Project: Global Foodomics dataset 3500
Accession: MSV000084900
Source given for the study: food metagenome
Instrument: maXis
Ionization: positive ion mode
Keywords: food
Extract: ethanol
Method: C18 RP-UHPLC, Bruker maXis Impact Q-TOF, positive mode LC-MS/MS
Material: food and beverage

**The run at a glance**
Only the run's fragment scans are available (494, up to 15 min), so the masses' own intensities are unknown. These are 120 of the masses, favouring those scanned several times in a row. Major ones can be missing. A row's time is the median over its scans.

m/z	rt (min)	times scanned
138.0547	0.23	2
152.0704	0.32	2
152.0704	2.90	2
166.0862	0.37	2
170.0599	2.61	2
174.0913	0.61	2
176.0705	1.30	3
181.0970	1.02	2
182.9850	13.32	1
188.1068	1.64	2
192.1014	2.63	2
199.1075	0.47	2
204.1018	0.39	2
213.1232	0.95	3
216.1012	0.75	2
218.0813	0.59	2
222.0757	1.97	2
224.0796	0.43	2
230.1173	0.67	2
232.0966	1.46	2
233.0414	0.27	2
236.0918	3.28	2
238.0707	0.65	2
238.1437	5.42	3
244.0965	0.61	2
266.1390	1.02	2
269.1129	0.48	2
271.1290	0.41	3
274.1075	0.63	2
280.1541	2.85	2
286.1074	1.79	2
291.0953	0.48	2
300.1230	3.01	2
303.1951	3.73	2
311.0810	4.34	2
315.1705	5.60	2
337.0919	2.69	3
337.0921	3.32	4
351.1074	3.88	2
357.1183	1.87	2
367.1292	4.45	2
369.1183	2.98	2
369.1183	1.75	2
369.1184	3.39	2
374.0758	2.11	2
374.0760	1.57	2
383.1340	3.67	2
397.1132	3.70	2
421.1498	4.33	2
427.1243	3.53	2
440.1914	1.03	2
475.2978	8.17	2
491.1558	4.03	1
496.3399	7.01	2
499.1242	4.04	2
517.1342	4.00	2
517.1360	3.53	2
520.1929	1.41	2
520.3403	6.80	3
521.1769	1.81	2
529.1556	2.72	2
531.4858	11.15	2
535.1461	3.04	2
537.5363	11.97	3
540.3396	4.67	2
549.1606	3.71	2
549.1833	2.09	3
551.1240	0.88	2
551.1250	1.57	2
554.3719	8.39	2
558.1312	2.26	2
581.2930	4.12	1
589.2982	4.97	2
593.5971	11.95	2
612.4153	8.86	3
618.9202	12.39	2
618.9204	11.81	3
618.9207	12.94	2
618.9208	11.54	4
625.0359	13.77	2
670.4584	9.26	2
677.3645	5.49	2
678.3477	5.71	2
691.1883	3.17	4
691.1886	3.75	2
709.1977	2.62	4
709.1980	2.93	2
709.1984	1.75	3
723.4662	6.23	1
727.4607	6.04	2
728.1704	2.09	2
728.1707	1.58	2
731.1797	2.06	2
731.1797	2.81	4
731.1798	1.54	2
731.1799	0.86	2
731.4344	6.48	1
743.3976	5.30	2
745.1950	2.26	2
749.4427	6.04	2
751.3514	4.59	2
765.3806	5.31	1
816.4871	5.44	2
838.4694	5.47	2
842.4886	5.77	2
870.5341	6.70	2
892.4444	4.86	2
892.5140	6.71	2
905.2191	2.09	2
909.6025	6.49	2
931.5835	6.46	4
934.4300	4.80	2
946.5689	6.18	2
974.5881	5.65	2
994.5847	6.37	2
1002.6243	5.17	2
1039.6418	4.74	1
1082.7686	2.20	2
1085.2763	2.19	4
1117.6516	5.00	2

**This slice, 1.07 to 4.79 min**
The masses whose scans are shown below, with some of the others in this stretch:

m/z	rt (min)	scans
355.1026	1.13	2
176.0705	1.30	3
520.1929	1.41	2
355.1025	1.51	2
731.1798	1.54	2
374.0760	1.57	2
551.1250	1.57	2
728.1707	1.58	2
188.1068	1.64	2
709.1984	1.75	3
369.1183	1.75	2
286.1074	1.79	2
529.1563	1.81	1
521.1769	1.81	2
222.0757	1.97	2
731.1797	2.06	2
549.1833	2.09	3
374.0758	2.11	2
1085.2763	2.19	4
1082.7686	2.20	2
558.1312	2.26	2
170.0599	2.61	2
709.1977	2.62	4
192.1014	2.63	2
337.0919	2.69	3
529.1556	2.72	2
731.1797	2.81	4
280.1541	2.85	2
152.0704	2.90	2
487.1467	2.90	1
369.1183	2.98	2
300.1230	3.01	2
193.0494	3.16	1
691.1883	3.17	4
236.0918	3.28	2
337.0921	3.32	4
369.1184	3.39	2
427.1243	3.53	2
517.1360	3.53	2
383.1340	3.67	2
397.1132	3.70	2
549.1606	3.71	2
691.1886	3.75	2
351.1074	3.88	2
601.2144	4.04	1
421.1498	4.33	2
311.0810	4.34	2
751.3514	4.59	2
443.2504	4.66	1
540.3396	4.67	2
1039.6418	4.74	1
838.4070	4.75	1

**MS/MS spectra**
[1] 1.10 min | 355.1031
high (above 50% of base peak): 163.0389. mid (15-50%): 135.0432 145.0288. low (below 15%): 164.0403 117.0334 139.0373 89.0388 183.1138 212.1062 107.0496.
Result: Peaks explained: 145.0288 C9H5O2+, 135.0432 C8H7O2+, 117.0334 C8H5O+. C16H18O9, seen as [M+H]+. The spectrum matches Chlorogenic Acid, O=C(C=Cc1ccc(O)c(O)c1)OC1CC(O)(C(=O)O)CC(O)C1O (MSI level 2). The isomer Cryptochlorogenic acid (O=C(C=Cc1ccc(O)c(O)c1)OC1C(O)CC(O)(C(=O)O)CC1O) fits about as well.

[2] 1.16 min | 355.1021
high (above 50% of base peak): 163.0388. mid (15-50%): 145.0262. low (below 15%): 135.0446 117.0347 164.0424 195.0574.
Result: Putatively Chlorogenic Acid (C16H18O9, [M+H]+): O=C(C=Cc1ccc(O)c(O)c1)OC1CC(O)(C(=O)O)CC(O)C1O Could also be Cryptochlorogenic acid (O=C(C=Cc1ccc(O)c(O)c1)OC1C(O)CC(O)(C(=O)O)CC1O).

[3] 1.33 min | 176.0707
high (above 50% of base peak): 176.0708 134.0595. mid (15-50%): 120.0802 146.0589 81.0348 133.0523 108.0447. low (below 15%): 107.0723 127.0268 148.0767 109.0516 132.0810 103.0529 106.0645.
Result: Assigned ions: 146.0589 C9H8NO+, 134.0595 C8H8NO+, 120.0802 C8H10N+, 108.0447 C6H6NO+. Ion formula C10H10NO2+; adduct and structure open. Confidence 0.99.

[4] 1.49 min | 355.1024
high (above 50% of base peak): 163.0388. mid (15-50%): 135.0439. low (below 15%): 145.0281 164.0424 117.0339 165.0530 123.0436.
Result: Fragment formulas: 145.0281 C9H5O2+, 135.0439 C8H7O2+, 117.0339 C8H5O+. C16H18O9, seen as [M+H]+. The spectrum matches Chlorogenic Acid, O=C(C=Cc1ccc(O)c(O)c1)OC1CC(O)(C(=O)O)CC(O)C1O (MSI level 2). Ambiguous: Cryptochlorogenic acid (O=C(C=Cc1ccc(O)c(O)c1)OC1C(O)CC(O)(C(=O)O)CC1O) fits too. Belongs to Organic oxygen compounds / Organooxygen compounds.

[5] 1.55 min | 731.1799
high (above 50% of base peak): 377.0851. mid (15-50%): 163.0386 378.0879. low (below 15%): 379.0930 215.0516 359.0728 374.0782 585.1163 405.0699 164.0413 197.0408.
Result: Ion formula C32H36NaO18+; adduct and structure open. Confidence 1.00.

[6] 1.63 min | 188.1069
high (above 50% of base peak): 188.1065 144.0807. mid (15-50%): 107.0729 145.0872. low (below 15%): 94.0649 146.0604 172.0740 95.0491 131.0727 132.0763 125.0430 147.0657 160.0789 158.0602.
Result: Fragment formulas: 146.0604 C9H8NO+, 144.0807 C10H10N+, 94.0649 C6H8N+. Ion formula C12H14NO+; adduct and structure open. Confidence 0.95. Class: Pyridines and derivatives.

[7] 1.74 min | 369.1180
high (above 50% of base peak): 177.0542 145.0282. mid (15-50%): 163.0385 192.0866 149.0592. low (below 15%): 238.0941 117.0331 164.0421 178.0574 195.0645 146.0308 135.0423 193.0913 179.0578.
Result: Fragment formulas: 177.0542 C10H9O3+, 145.0282 C9H5O2+. 3-O-Feruloylquinic acid, COc1cc(C=CC(=O)OC2CC(O)(C(=O)O)CC(O)C2O)ccc1O or a close isomer (C17H20O9, [M+H]+). Confidence 0.96.
Ranked candidates for C17H20O9 [M+H]+: 3-O-Feruloylquinic acid, COc1cc(C=CC(=O)OC2CC(O)(C(=O)O)CC(O)C2O)ccc1O, p=34% | COc1ccc(C=CC(=O)OC2CC(O)(C(=O)O)CC(O)C2O)cc1O, p=8% | 4-Feruloylquinic acid, COc1cc(C=CC(=O)OC2C(O)CC(O)(C(=O)O)CC2O)ccc1O, p=4% | something else, p=54%

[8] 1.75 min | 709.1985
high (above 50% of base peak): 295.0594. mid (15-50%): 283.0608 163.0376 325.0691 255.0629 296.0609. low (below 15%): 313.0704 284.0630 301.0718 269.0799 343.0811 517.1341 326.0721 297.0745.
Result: Peaks explained: 325.0691 C18H13O6+, 313.0704 C17H13O6+, 295.0594 C17H11O5+, 283.0608 C16H11O5+. Ion formula C32H37O18+; adduct and structure open. Confidence 0.92.

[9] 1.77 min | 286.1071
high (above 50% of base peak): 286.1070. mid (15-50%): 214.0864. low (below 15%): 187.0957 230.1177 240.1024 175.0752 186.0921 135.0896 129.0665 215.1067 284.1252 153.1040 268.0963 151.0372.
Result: Fragments: 230.1177 C14H16NO2+, 214.0864 C13H12NO2+. Tentative composition C16H16NO4+. Confidence 0.74.

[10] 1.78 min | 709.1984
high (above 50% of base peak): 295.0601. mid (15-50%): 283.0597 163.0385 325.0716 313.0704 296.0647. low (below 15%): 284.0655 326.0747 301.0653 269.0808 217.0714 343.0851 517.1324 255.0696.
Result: Assigned product ions: 325.0716 C18H13O6+, 313.0704 C17H13O6+, 295.0601 C17H11O5+, 283.0597 C16H11O5+. Ion formula C32H37O18+; adduct and structure open. Confidence 0.92.

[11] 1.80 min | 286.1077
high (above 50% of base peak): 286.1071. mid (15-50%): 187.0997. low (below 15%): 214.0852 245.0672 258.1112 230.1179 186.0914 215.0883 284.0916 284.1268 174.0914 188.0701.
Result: Fragments: 258.1112 C15H16NO3+, 230.1179 C14H16NO2+, 214.0852 C13H12NO2+, 186.0914 C12H12NO+. Tentative composition C16H16NO4+. Confidence 0.82.
Ranked candidates for C16H15NO4 [M+H]+: COc1cccc(-c2onc3c2C(=O)C(=O)C(C)(C)C3)c1, p=17% | COc1cccc(-c2noc3c2C(=O)C(=O)C(C)(C)C3)c1, p=7% | CC1=CC(C)(C)N2C(=O)C(=O)c3c4c(cc1c32)OCCO4, p=6% | something else, p=70%

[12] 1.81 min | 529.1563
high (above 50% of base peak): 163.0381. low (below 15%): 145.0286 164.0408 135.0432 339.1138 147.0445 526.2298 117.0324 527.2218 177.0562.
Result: Fragments: 145.0286 C9H5O2+, 135.0432 C8H7O2+. Tentative composition C23H29O14+. Confidence 0.55.

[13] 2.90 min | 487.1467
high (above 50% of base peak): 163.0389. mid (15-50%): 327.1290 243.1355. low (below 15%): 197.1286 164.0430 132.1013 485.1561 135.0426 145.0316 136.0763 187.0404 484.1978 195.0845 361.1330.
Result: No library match. Candidate ion formulas, none certain: C23H27N4O4S2+ 0.09. Small ions: 136.0763 C8H10NO+.

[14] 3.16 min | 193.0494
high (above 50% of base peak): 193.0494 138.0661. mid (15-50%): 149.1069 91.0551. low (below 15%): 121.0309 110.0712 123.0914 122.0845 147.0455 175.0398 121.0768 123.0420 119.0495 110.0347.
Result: C10H9O4+; most likely C10H8O4 as [M+H]+. No structure assigned.

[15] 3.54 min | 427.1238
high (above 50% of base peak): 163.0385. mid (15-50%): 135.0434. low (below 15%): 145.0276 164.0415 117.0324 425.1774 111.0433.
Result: Fragment formulas: 145.0276 C9H5O2+, 135.0434 C8H7O2+. [M+H]+ of C19H22O11; a weak lead is O=C(C=Cc1ccc(O)c(O)c1)OCC1OC(OC2COC(=O)C2)C(O)C(O)C1O or something close to it. Confidence 0.51.
Ranked candidates for C19H22O11 [M+H]+: O=C(C=Cc1ccc(O)c(O)c1)OCC1OC(OC2COC(=O)C2)C(O)C(O)C1O, p=30% | something else, p=70%

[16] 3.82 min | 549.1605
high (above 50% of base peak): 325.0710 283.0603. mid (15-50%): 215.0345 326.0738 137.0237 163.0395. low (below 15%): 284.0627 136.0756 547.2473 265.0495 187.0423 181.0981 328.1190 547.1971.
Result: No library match. Formula: undetermined. Small ions: 136.0756 C8H10NO+.

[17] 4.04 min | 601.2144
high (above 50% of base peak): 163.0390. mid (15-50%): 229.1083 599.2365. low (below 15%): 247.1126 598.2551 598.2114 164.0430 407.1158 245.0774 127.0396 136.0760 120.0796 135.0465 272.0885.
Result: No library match. Formula: undetermined. Small ions: 136.0760 C8H10NO+, 127.0396 C6H7O3+.

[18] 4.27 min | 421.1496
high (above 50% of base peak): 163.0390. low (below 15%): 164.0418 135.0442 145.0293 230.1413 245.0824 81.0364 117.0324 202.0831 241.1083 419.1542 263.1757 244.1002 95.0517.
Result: Ion formula C21H25O9+; adduct and structure open. A better scan would help confirm this. Confidence 0.92.

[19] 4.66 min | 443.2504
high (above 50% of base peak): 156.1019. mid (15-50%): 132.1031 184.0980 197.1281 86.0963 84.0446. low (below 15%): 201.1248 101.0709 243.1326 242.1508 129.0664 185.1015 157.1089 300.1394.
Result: Fragment formulas: 197.1281 C10H17N2O2+, 156.1019 C8H14NO2+, 86.0963 C5H12N+. Tentative composition C20H35N4O7+. Confidence 0.59.

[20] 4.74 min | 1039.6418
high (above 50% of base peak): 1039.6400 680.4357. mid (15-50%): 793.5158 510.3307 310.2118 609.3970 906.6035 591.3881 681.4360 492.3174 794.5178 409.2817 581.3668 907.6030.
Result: Tentative composition C49H87N10O14+. Confidence 0.65.

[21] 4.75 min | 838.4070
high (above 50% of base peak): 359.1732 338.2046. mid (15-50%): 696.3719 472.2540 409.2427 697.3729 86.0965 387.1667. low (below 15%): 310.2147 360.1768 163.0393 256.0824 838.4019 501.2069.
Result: Tentative composition C46H56N5O10+. This ion alone may not settle the call. Confidence 0.50.

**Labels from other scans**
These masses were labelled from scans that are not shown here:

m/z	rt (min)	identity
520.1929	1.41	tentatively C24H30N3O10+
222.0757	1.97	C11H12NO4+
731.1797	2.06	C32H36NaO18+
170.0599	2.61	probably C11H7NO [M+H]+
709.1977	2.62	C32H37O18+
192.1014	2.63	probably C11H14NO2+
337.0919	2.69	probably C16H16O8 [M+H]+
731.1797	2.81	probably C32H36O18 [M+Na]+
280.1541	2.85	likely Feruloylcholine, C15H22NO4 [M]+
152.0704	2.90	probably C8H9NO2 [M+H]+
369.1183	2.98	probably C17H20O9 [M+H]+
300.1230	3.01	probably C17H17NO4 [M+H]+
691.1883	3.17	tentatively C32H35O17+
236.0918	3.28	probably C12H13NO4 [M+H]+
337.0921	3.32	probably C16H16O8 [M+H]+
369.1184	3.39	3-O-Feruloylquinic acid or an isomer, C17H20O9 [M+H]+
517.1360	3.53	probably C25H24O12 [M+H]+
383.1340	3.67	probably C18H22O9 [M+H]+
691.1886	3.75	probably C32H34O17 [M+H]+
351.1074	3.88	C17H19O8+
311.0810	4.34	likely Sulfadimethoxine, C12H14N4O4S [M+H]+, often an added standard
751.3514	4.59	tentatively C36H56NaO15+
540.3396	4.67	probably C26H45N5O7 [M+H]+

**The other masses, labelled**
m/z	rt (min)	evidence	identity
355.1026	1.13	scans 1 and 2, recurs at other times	putatively Chlorogenic Acid or an isomer, C16H18O9 [M+H]+ (perhaps background, or a peak's tail)
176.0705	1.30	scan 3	C10H10NO2+
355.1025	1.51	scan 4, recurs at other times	putatively Chlorogenic Acid or an isomer, C16H18O9 [M+H]+ (perhaps background, or a peak's tail)
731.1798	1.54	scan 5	C32H36NaO18+
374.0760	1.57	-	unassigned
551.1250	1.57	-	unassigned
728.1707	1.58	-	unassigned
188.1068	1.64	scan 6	C12H14NO+
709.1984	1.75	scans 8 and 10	C32H37O18+
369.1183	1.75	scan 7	3-O-Feruloylquinic acid or an isomer, C17H20O9 [M+H]+
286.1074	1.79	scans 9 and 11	tentatively C16H16NO4+
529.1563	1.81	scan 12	tentatively C23H29O14+
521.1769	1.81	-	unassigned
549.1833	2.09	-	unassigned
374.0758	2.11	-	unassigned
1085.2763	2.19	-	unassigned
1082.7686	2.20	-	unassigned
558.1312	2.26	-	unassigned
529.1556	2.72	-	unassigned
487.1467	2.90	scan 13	unassigned
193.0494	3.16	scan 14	probably C10H8O4 [M+H]+
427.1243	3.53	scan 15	tentatively O=C(C=Cc1ccc(O)c(O)c1)OCC1OC(OC2COC(=O)C2)C(O)C(O)C1O or an isomer, C19H22O11 [M+H]+
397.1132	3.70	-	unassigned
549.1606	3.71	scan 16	unassigned
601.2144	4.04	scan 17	unassigned
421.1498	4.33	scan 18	probably C21H25O9+
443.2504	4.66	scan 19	tentatively C20H35N4O7+
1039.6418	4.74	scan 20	tentatively C49H87N10O14+
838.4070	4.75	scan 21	tentatively C46H56N5O10+